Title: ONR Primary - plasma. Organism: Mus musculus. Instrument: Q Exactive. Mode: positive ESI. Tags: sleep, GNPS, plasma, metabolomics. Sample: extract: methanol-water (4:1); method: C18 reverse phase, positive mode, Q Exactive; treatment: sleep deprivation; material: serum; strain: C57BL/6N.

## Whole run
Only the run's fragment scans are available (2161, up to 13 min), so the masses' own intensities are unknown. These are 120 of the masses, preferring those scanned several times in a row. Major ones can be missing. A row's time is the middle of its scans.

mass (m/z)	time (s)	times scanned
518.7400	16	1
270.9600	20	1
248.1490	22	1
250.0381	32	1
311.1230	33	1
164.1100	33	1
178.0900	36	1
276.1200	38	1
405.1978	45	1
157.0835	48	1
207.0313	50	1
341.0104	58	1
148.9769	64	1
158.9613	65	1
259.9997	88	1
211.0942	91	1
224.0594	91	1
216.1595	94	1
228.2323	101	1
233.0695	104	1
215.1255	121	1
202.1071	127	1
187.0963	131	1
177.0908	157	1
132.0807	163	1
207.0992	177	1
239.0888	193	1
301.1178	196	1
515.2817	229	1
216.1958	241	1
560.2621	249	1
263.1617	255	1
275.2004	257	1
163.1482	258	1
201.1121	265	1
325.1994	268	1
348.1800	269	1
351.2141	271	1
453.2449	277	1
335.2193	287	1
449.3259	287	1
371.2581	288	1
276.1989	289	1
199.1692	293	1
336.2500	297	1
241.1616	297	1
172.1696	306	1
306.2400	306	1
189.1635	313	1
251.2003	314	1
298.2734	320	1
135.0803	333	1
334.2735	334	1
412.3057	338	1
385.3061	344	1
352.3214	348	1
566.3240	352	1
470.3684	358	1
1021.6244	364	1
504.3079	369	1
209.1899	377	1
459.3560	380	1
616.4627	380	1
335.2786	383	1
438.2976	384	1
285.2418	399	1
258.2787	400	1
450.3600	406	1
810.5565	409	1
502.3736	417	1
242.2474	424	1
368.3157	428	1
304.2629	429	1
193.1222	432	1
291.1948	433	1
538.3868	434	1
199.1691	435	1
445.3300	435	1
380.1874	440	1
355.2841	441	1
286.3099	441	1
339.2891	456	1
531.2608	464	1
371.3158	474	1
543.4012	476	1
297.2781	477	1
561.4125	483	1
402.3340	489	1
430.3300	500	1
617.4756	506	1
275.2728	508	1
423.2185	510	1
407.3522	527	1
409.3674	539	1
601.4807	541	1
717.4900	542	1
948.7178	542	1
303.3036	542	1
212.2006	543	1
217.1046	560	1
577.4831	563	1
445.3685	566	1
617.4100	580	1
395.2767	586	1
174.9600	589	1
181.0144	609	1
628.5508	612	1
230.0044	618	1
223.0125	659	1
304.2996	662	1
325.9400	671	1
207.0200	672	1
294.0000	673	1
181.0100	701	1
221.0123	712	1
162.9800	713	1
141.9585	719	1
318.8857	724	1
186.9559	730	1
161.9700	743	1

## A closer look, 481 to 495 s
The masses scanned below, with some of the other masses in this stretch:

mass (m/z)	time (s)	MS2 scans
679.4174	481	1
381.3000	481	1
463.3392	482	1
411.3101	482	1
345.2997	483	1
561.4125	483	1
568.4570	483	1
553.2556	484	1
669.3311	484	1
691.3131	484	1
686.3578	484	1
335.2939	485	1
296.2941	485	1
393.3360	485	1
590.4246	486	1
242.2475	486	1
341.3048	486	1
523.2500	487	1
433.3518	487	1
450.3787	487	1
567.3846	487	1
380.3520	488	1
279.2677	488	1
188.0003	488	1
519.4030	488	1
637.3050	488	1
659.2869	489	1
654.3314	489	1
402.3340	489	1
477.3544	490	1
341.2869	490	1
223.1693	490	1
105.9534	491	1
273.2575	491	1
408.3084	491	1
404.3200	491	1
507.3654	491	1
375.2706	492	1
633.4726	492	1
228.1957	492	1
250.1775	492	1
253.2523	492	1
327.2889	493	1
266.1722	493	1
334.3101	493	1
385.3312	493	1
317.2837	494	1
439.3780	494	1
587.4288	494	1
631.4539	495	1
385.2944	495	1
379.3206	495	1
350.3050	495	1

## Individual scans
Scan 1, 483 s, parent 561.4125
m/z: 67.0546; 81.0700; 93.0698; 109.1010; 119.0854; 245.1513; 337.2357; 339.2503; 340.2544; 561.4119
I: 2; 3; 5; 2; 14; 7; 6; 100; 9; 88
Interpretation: Likely formula C32H58O6 ([M+Na]+, ion C32H58NaO6+).
Assigned peaks: 93.0698 C7H9+; 119.0854 C9H11+; 245.1513 C14H22NaO2+; 337.2357 C18H34NaO4+; 339.2503 C18H36NaO4+; 561.4119 precursor

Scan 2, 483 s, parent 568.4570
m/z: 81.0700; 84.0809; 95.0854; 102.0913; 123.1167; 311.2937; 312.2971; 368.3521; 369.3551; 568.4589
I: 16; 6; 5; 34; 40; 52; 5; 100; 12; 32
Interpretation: Composition C33H62NO6+; not identified further.
Assigned peaks: 81.0700 C6H9+; 84.0809 C5H10N+; 95.0854 C7H11+; 102.0913 C5H12NO+; 123.1167 C9H15+; 311.2937 C20H39O2+; 368.3521 C23H46NO2+; 568.4589 precursor

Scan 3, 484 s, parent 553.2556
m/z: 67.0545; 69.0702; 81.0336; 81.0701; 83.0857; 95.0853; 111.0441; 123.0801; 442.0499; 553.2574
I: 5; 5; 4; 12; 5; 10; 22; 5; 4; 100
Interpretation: Fragments with one fitting formula: 123.0801 C8H11O+, 111.0441 C6H7O2+, 95.0853 C7H11+, 83.0857 C6H11+, 81.0701 C6H9+, 81.0336 C5H5O+, 69.0702 C5H9+, 67.0545 C5H7+. Formula candidates: C28H42O9P+ 0.18. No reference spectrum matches.

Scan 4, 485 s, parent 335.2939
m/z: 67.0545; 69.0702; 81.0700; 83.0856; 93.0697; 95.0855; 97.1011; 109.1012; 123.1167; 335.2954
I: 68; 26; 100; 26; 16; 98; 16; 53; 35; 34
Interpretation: Composition C22H39O2+; not identified further. Likely class: Fatty Acyls.
Assigned peaks: 67.0545 C5H7+; 69.0702 C5H9+; 81.0700 C6H9+; 83.0856 C6H11+; 93.0697 C7H9+; 95.0855 C7H11+; 97.1011 C7H13+; 109.1012 C8H13+; 123.1167 C9H15+; 335.2954 precursor

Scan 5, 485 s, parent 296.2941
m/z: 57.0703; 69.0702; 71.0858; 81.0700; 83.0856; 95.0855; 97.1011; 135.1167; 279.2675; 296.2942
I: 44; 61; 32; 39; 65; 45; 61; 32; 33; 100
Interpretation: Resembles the [M+H]+ spectrum of FA 22:1 amide (m/z 338.3417); the precursor differs by -C3H6. Ion C19H38NO+, neutral C19H37NO. Reads as C3H6 fewer (shorter chain).
Assigned peaks: 57.0703 C4H9+; 69.0702 C5H9+; 71.0858 C5H11+; 81.0700 C6H9+; 83.0856 C6H11+; 95.0855 C7H11+; 97.1011 C7H13+; 135.1167 C10H15+; 279.2675 C19H35O+ (NH3 lost); 296.2942 precursor

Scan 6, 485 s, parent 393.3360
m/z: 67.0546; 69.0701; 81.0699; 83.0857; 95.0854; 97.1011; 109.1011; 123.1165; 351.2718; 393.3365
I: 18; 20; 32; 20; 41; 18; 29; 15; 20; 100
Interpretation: Tentatively the lipid MG 22:2 (C25H46O4, [M+H-H2O]+).
Assigned peaks: 67.0546 C5H7+; 69.0701 C5H9+; 81.0699 C6H9+; 83.0857 C6H11+; 95.0854 C7H11+; 97.1011 C7H13+; 109.1011 C8H13+; 123.1165 C9H15+; 393.3365 precursor

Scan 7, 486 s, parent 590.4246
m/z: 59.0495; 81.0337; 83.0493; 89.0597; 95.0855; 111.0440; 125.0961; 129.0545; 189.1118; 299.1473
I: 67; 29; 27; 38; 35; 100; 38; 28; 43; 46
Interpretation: Fragments with one fitting formula: 129.0545 C6H9O3+, 125.0961 C8H13O+, 111.0440 C6H7O2+, 95.0855 C7H11+, 89.0597 C4H9O2+, 83.0493 C5H7O+, 81.0337 C5H5O+, 59.0495 C3H7O+. Often a marker: 89.0597 (polyethylene glycol unit); isomers are possible. No formula scored well. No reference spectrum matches.

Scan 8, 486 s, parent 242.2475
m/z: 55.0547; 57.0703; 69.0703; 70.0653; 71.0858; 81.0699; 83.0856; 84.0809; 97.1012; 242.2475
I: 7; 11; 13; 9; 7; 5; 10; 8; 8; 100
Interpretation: Likely formula C15H31NO ([M+H]+, ion C15H32NO+).
Assigned peaks: 55.0547 C4H7+; 57.0703 C4H9+; 69.0703 C5H9+; 70.0653 C4H8N+; 71.0858 C5H11+; 81.0699 C6H9+; 83.0856 C6H11+; 84.0809 C5H10N+; 97.1012 C7H13+; 242.2475 precursor

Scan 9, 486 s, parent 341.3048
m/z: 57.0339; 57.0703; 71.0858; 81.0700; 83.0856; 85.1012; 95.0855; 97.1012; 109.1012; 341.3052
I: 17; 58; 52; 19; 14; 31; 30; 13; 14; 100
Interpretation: Composition C21H41O3+; not identified further. Likely class: Glycerolipids.
Assigned peaks: 57.0339 C3H5O+; 57.0703 C4H9+; 71.0858 C5H11+; 81.0700 C6H9+; 83.0856 C6H11+; 85.1012 C6H13+; 95.0855 C7H11+; 97.1012 C7H13+; 109.1012 C8H13+; 341.3052 precursor

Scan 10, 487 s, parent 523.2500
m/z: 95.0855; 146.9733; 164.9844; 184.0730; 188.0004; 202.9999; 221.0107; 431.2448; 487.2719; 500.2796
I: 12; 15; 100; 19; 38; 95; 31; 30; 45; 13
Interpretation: Fragments with one fitting formula: 95.0855 C7H11+. No formula scored well. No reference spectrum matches.

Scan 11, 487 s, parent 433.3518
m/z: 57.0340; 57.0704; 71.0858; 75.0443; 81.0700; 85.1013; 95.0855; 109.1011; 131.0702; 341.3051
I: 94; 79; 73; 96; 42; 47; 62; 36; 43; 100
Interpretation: [M+H]+ of C24H48O6; a weak lead is 3-(2,3-Dihydroxypropoxy)-2-hydroxypropyl stearate, CCCCCCCCCCCCCCCCCC(=O)OCC(O)COCC(O)CO or something close to it. Likely class: Glycerolipids.
Assigned peaks: 57.0340 C3H5O+; 57.0704 C4H9+; 71.0858 C5H11+; 75.0443 C3H7O2+; 81.0700 C6H9+; 85.1013 C6H13+; 95.0855 C7H11+; 109.1011 C8H13+; 131.0702 C6H11O3+; 341.3051 C21H41O3+ (C3H8O3 lost)

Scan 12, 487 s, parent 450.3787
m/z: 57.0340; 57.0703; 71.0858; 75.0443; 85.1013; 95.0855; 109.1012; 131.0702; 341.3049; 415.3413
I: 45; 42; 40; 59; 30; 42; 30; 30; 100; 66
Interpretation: Elutes with scan 11, and together they fit one molecule, C24H48O6, as [M+H]+ there and [M+NH4]+ here. [M+NH4]+ of C24H48O6; a weak lead is 3-(2,3-Dihydroxypropoxy)-2-hydroxypropyl stearate, CCCCCCCCCCCCCCCCCC(=O)OCC(O)COCC(O)CO or something close to it.
Assigned peaks: 57.0340 C3H5O+; 57.0703 C4H9+; 71.0858 C5H11+; 75.0443 C3H7O2+; 85.1013 C6H13+; 95.0855 C7H11+; 109.1012 C8H13+; 131.0702 C6H11O3+; 341.3049 C21H41O3+; 415.3413 C24H47O5+ (H2O + NH3 lost)

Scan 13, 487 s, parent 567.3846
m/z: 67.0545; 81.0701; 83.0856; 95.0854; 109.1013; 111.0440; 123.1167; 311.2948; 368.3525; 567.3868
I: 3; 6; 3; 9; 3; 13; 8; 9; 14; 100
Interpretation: Fragments with one fitting formula: 123.1167 C9H15+, 111.0440 C6H7O2+, 109.1013 C8H13+, 95.0854 C7H11+, 83.0856 C6H11+, 81.0701 C6H9+, 67.0545 C5H7+. Formula candidates: C27H55N2O10+ 0.29. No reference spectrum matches.

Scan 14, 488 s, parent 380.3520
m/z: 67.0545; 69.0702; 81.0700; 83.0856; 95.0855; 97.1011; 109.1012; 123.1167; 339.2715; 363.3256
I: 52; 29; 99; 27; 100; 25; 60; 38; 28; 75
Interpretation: Likely formula C24H42O2 ([M+NH4]+, ion C24H46NO2+).
Assigned peaks: 67.0545 C5H7+; 69.0702 C5H9+; 81.0700 C6H9+; 83.0856 C6H11+; 95.0855 C7H11+; 97.1011 C7H13+; 109.1012 C8H13+; 123.1167 C9H15+; 363.3256 C24H43O2+ (NH3 lost)

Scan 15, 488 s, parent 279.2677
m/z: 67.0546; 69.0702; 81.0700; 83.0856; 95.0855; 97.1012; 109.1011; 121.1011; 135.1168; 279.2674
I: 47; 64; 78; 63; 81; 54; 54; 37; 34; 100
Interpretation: Comes out with scan 5, and together they fit one molecule, C19H37NO, as [M+H]+ there and [M+H-NH3]+ here. The ion is then C19H35O+.
Assigned peaks: 67.0546 C5H7+; 69.0702 C5H9+; 81.0700 C6H9+; 83.0856 C6H11+; 95.0855 C7H11+; 97.1012 C7H13+; 109.1011 C8H13+; 121.1011 C9H13+; 135.1168 C10H15+; 279.2674 precursor

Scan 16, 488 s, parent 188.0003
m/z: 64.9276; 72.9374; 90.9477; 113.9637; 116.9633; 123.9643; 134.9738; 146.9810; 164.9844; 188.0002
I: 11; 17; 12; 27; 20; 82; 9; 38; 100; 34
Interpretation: Reads as inorganic or metal-containing ion.

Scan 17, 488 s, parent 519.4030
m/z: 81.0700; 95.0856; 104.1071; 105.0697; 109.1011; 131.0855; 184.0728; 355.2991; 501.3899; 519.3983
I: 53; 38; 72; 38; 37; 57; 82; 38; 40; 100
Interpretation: Fragments with one fitting formula: 131.0855 C10H11+, 109.1011 C8H13+, 105.0697 C8H9+, 104.1071 C5H14NO+, 95.0856 C7H11+, 81.0700 C6H9+. Often a marker: 104.1071 (choline); isomers are possible. No formula scored well. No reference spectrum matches.

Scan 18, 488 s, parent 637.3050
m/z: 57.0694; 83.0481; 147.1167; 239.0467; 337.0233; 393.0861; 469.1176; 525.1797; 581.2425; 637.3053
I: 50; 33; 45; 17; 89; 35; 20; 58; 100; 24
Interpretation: Tentative composition C33H51O8P2+.
Assigned peaks: 57.0694 C4H9+; 147.1167 C11H15+; 239.0467 C11H12O4P+; 337.0233 C11H15O8P2+; 393.0861 C15H23O8P2+; 469.1176 C21H27O8P2+; 525.1797 C25H35O8P2+; 581.2425 C29H43O8P2+ (C4H8 lost); 637.3053 precursor
Candidates for C33H50O8P2 [M+H]+, with the chance of each: CC(C)(C)c1ccc(OP2(=O)OCC3(CO2)COP(=O)(Oc2ccc(C(C)(C)C)cc2C(C)(C)C)OC3)c(C(C)(C)C)c1, p=49%; not listed, p=51%

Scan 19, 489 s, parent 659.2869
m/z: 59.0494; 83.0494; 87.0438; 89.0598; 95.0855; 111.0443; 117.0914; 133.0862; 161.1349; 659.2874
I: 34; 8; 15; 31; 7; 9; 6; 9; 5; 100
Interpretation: Tentatively CC(C)(C)c1ccc(OP2(=O)OCC3(CO2)COP(=O)(Oc2ccc(C(C)(C)C)cc2C(C)(C)C)OC3)c(C(C)(C)C)c1 (C33H50O8P2, [M+Na]+). Another ion of the same compound would help confirm this.
Assigned peaks: 59.0494 C3H7O+; 83.0494 C5H7O+; 87.0438 C4H7O2+; 95.0855 C7H11+; 111.0443 C6H7O2+; 117.0914 C6H13O2+; 659.2874 precursor

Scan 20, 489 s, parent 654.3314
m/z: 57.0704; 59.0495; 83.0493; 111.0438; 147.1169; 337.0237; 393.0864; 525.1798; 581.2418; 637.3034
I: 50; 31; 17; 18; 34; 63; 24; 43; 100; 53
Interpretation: Comes out with scan 19, and together they fit one molecule, C33H50O8P2, as [M+Na]+ there and [M+NH4]+ here. The ion is then C33H54NO8P2+.
Assigned peaks: 57.0704 C4H9+; 59.0495 C3H7O+; 83.0493 C5H7O+; 111.0438 C6H7O2+; 147.1169 C11H15+; 337.0237 C11H15O8P2+; 393.0864 C15H23O8P2+; 525.1798 C25H35O8P2+; 581.2418 C29H43O8P2+ (C4H11N lost); 637.3034 C33H51O8P2+ (NH3 lost)
Candidates for C33H50O8P2 [M+NH4]+, with the chance of each: CC(C)(C)c1ccc(OP2(=O)OCC3(CO2)COP(=O)(Oc2ccc(C(C)(C)C)cc2C(C)(C)C)OC3)c(C(C)(C)C)c1, p=51%; not listed, p=49%

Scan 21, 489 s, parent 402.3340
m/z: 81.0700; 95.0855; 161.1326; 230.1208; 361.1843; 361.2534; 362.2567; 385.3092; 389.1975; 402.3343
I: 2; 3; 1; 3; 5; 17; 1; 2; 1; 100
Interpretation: Composition C24H45NNaO2+; not identified further. Another ion of the same compound would help confirm this.

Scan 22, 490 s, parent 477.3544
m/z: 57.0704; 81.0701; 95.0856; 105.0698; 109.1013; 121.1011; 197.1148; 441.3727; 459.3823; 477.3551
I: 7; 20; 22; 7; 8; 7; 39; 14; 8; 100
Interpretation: Fragments with one fitting formula: 121.1011 C9H13+, 109.1013 C8H13+, 105.0698 C8H9+, 95.0856 C7H11+, 81.0701 C6H9+, 57.0704 C4H9+. No formula scored well. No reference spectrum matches.

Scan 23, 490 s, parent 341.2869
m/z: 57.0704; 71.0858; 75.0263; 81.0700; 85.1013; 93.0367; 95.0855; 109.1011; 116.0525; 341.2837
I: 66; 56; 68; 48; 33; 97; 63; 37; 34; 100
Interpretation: Fragments with one fitting formula: 109.1011 C8H13+, 95.0855 C7H11+, 85.1013 C6H13+, 81.0700 C6H9+, 71.0858 C5H11+, 57.0704 C4H9+. Formula candidates: C21H41OS+ 0.38. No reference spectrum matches.

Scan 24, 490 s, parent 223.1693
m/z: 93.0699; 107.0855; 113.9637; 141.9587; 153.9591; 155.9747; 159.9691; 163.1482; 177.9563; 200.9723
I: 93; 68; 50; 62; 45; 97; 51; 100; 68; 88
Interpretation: Tentative composition C14H23O2+.

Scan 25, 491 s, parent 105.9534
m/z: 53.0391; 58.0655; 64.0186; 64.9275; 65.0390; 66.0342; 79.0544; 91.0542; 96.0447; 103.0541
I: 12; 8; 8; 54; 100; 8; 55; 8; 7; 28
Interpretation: No formula scored well. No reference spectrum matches.

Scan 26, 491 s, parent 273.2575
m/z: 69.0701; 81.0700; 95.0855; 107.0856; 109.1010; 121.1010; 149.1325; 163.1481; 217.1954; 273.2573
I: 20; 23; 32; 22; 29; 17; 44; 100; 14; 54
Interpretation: Composition C20H33+; not identified further.
Assigned peaks: 69.0701 C5H9+; 81.0700 C6H9+; 95.0855 C7H11+; 107.0856 C8H11+; 109.1010 C8H13+; 121.1010 C9H13+; 149.1325 C11H17+; 163.1481 C12H19+; 217.1954 C16H25+ (C4H8 lost); 273.2573 precursor

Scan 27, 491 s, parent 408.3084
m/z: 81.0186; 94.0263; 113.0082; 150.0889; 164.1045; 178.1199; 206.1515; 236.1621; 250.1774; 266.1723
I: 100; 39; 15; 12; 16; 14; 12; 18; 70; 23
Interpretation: No formula scored well. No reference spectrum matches.

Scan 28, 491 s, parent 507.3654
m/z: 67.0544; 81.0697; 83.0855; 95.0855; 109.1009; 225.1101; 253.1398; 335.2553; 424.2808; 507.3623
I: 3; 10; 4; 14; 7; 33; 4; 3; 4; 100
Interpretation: Fragments with one fitting formula: 109.1009 C8H13+, 95.0855 C7H11+, 83.0855 C6H11+, 81.0697 C6H9+, 67.0544 C5H7+. Formula candidates: C28H52NaO6+ 0.09. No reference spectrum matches.

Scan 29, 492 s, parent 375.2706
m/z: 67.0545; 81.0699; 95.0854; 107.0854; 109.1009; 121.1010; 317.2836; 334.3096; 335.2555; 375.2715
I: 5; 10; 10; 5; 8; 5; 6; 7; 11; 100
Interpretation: Fragments with one fitting formula: 121.1010 C9H13+, 109.1009 C8H13+, 107.0854 C8H11+, 95.0854 C7H11+, 81.0699 C6H9+, 67.0545 C5H7+. No formula scored well. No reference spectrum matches.

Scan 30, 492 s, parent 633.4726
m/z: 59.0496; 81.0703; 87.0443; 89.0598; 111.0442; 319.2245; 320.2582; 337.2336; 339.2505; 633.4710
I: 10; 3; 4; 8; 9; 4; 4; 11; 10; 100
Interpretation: Fragments with one fitting formula: 111.0442 C6H7O2+, 89.0598 C4H9O2+, 87.0443 C4H7O2+, 81.0703 C6H9+, 59.0496 C3H7O+. Often a marker: 89.0598 (polyethylene glycol unit); isomers are possible. No formula scored well. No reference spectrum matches.

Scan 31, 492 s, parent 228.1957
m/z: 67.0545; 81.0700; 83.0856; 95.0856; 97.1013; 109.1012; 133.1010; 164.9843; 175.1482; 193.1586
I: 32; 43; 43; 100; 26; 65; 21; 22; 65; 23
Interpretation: Composition C13H26NO2+; not identified further.
Assigned peaks: 67.0545 C5H7+; 81.0700 C6H9+; 83.0856 C6H11+; 95.0856 C7H11+; 97.1013 C7H13+; 109.1012 C8H13+; 133.1010 C10H13+; 175.1482 C13H19+ (2 H2O + NH3 lost); 193.1586 C13H21O+ (H2O + NH3 lost)

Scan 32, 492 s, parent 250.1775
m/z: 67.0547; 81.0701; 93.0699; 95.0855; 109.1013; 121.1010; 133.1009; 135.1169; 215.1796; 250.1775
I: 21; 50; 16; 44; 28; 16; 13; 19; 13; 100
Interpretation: Composition C13H25NNaO2+; not identified further. Another ion of the same compound would help confirm this.
Assigned peaks: 67.0547 C5H7+; 81.0701 C6H9+; 93.0699 C7H9+; 95.0855 C7H11+; 109.1013 C8H13+; 121.1010 C9H13+; 133.1009 C10H13+; 135.1169 C10H15+; 250.1775 precursor

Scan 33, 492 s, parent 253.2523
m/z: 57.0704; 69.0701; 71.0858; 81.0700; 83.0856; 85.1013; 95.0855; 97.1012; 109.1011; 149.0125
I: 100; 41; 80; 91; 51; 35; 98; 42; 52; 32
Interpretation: Composition C17H33O+; not identified further.
Assigned peaks: 57.0704 C4H9+; 69.0701 C5H9+; 71.0858 C5H11+; 81.0700 C6H9+; 83.0856 C6H11+; 85.1013 C6H13+; 95.0855 C7H11+; 97.1012 C7H13+; 109.1011 C8H13+

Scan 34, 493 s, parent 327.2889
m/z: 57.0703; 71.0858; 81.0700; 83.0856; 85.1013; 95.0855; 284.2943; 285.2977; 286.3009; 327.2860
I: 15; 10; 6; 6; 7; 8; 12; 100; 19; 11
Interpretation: Composition C20H39O3+; not identified further. A better scan would help confirm this. Much of the strong signal is not assigned to this ion.

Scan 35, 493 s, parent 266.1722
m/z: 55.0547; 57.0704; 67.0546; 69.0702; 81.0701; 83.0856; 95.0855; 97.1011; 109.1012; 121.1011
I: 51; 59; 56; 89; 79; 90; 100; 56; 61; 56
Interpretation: Tentative composition C13H25NNaO3+. Another ion of the same compound would help confirm this.
Assigned peaks: 55.0547 C4H7+; 57.0704 C4H9+; 67.0546 C5H7+; 69.0702 C5H9+; 81.0701 C6H9+; 83.0856 C6H11+; 95.0855 C7H11+; 97.1011 C7H13+; 109.1012 C8H13+; 121.1011 C9H13+

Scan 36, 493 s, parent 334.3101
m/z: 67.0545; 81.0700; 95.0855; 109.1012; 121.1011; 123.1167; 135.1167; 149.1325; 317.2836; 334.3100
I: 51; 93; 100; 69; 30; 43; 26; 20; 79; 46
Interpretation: Composition C22H40NO+; not identified further.
Assigned peaks: 67.0545 C5H7+; 81.0700 C6H9+; 95.0855 C7H11+; 109.1012 C8H13+; 121.1011 C9H13+; 123.1167 C9H15+; 135.1167 C10H15+; 149.1325 C11H17+; 317.2836 C22H37O+ (NH3 lost); 334.3100 precursor

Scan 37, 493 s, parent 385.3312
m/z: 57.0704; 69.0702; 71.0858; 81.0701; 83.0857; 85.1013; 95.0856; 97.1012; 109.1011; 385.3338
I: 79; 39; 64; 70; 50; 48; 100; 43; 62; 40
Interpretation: Level 3: related to FA 22:1, with +CH2O2 (+46.0055 Da). So [M+H]+ of C23H44O4. The link is tentative.
Assigned peaks: 57.0704 C4H9+; 69.0702 C5H9+; 71.0858 C5H11+; 81.0701 C6H9+; 83.0857 C6H11+; 85.1013 C6H13+; 95.0856 C7H11+; 97.1012 C7H13+; 109.1011 C8H13+; 385.3338 precursor

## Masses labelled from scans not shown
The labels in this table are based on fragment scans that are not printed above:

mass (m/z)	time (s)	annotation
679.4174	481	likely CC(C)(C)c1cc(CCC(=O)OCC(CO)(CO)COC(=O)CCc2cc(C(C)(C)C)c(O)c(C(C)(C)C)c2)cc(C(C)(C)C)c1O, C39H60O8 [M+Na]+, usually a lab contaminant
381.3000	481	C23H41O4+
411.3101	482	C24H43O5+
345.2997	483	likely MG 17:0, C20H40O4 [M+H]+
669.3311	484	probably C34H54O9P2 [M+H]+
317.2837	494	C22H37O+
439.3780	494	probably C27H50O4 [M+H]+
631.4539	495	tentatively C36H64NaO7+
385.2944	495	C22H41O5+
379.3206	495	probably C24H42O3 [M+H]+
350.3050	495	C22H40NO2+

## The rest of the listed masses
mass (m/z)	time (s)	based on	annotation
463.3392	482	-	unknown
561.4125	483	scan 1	probably C32H58O6 [M+Na]+
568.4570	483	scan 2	C33H62NO6+
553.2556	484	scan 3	unknown
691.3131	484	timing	probably [M+Na]+ of the molecule that gives 669.3311 (C34H54O9P2)
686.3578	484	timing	probably [M+NH4]+ of the molecule that gives 669.3311 (C34H54O9P2)
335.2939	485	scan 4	C22H39O2+
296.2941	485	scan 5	probably C19H37NO [M+H]+
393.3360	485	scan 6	tentatively MG 22:2, C25H46O4 [M+H-H2O]+
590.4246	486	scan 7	unknown
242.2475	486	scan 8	probably C15H31NO [M+H]+
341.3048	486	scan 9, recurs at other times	C21H41O3+ (perhaps background, or a peak's tail)
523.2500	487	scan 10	unknown
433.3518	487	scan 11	tentatively 3-(2,3-Dihydroxypropoxy)-2-hydroxypropyl stearate or an isomer, C24H48O6 [M+H]+, usually a lab contaminant
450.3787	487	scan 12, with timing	probably [M+NH4]+ of the molecule that gives 433.3518 (C24H48O6), usually a lab contaminant
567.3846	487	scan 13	unknown
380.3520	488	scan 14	probably C24H42O2 [M+NH4]+
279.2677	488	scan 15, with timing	probably [M+H-NH3]+ of the molecule that gives 296.2941 (C19H37NO)
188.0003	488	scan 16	probably an inorganic or metal-containing ion
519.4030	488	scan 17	unknown
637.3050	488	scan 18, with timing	probably [M+H]+ of the molecule that gives 659.2869 (C33H50O8P2), usually a lab contaminant
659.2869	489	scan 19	tentatively CC(C)(C)c1ccc(OP2(=O)OCC3(CO2)COP(=O)(Oc2ccc(C(C)(C)C)cc2C(C)(C)C)OC3)c(C(C)(C)C)c1, C33H50O8P2 [M+Na]+, usually a lab contaminant
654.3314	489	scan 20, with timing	probably [M+NH4]+ of the molecule that gives 659.2869 (C33H50O8P2), usually a lab contaminant
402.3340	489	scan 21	probably C24H45NNaO2+
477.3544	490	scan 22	unknown
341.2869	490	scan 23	unknown
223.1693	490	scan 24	tentatively C14H23O2+
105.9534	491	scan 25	unknown
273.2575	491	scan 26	C20H33+
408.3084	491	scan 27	unknown
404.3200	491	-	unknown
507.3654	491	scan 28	unknown
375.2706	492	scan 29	unknown
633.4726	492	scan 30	unknown
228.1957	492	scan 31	C13H26NO2+
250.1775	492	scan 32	probably C13H25NNaO2+
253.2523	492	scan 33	C17H33O+
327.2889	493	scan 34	probably C20H39O3+ (the spectrum may be mixed)
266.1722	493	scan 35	tentatively C13H25NNaO3+
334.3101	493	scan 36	C22H40NO+
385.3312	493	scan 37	probably C23H44O4 [M+H]+
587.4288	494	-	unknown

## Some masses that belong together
- At 484 s, 3 masses probably come from one molecule, C34H54O9P2: 669.3311 [M+H]+, 691.3131 [M+Na]+ and 686.3578 [M+NH4]+.
- At 485 s, 2 masses probably come from one molecule, C19H37NO: 296.2941 [M+H]+ and 279.2677 [M+H-NH3]+.
- At 487 s, 2 masses probably come from one molecule, tentatively 3-(2,3-Dihydroxypropoxy)-2-hydroxypropyl stearate or an isomer (C24H48O6), usually a lab contaminant: 433.3518 [M+H]+ and 450.3787 [M+NH4]+.
- At 489 s, 3 masses probably come from one molecule, tentatively CC(C)(C)c1ccc(OP2(=O)OCC3(CO2)COP(=O)(Oc2ccc(C(C)(C)C)cc2C(C)(C)C)OC3)c(C(C)(C)C)c1 (C33H50O8P2), usually a lab contaminant: 659.2869 [M+Na]+, 637.3050 [M+H]+ and 654.3314 [M+NH4]+.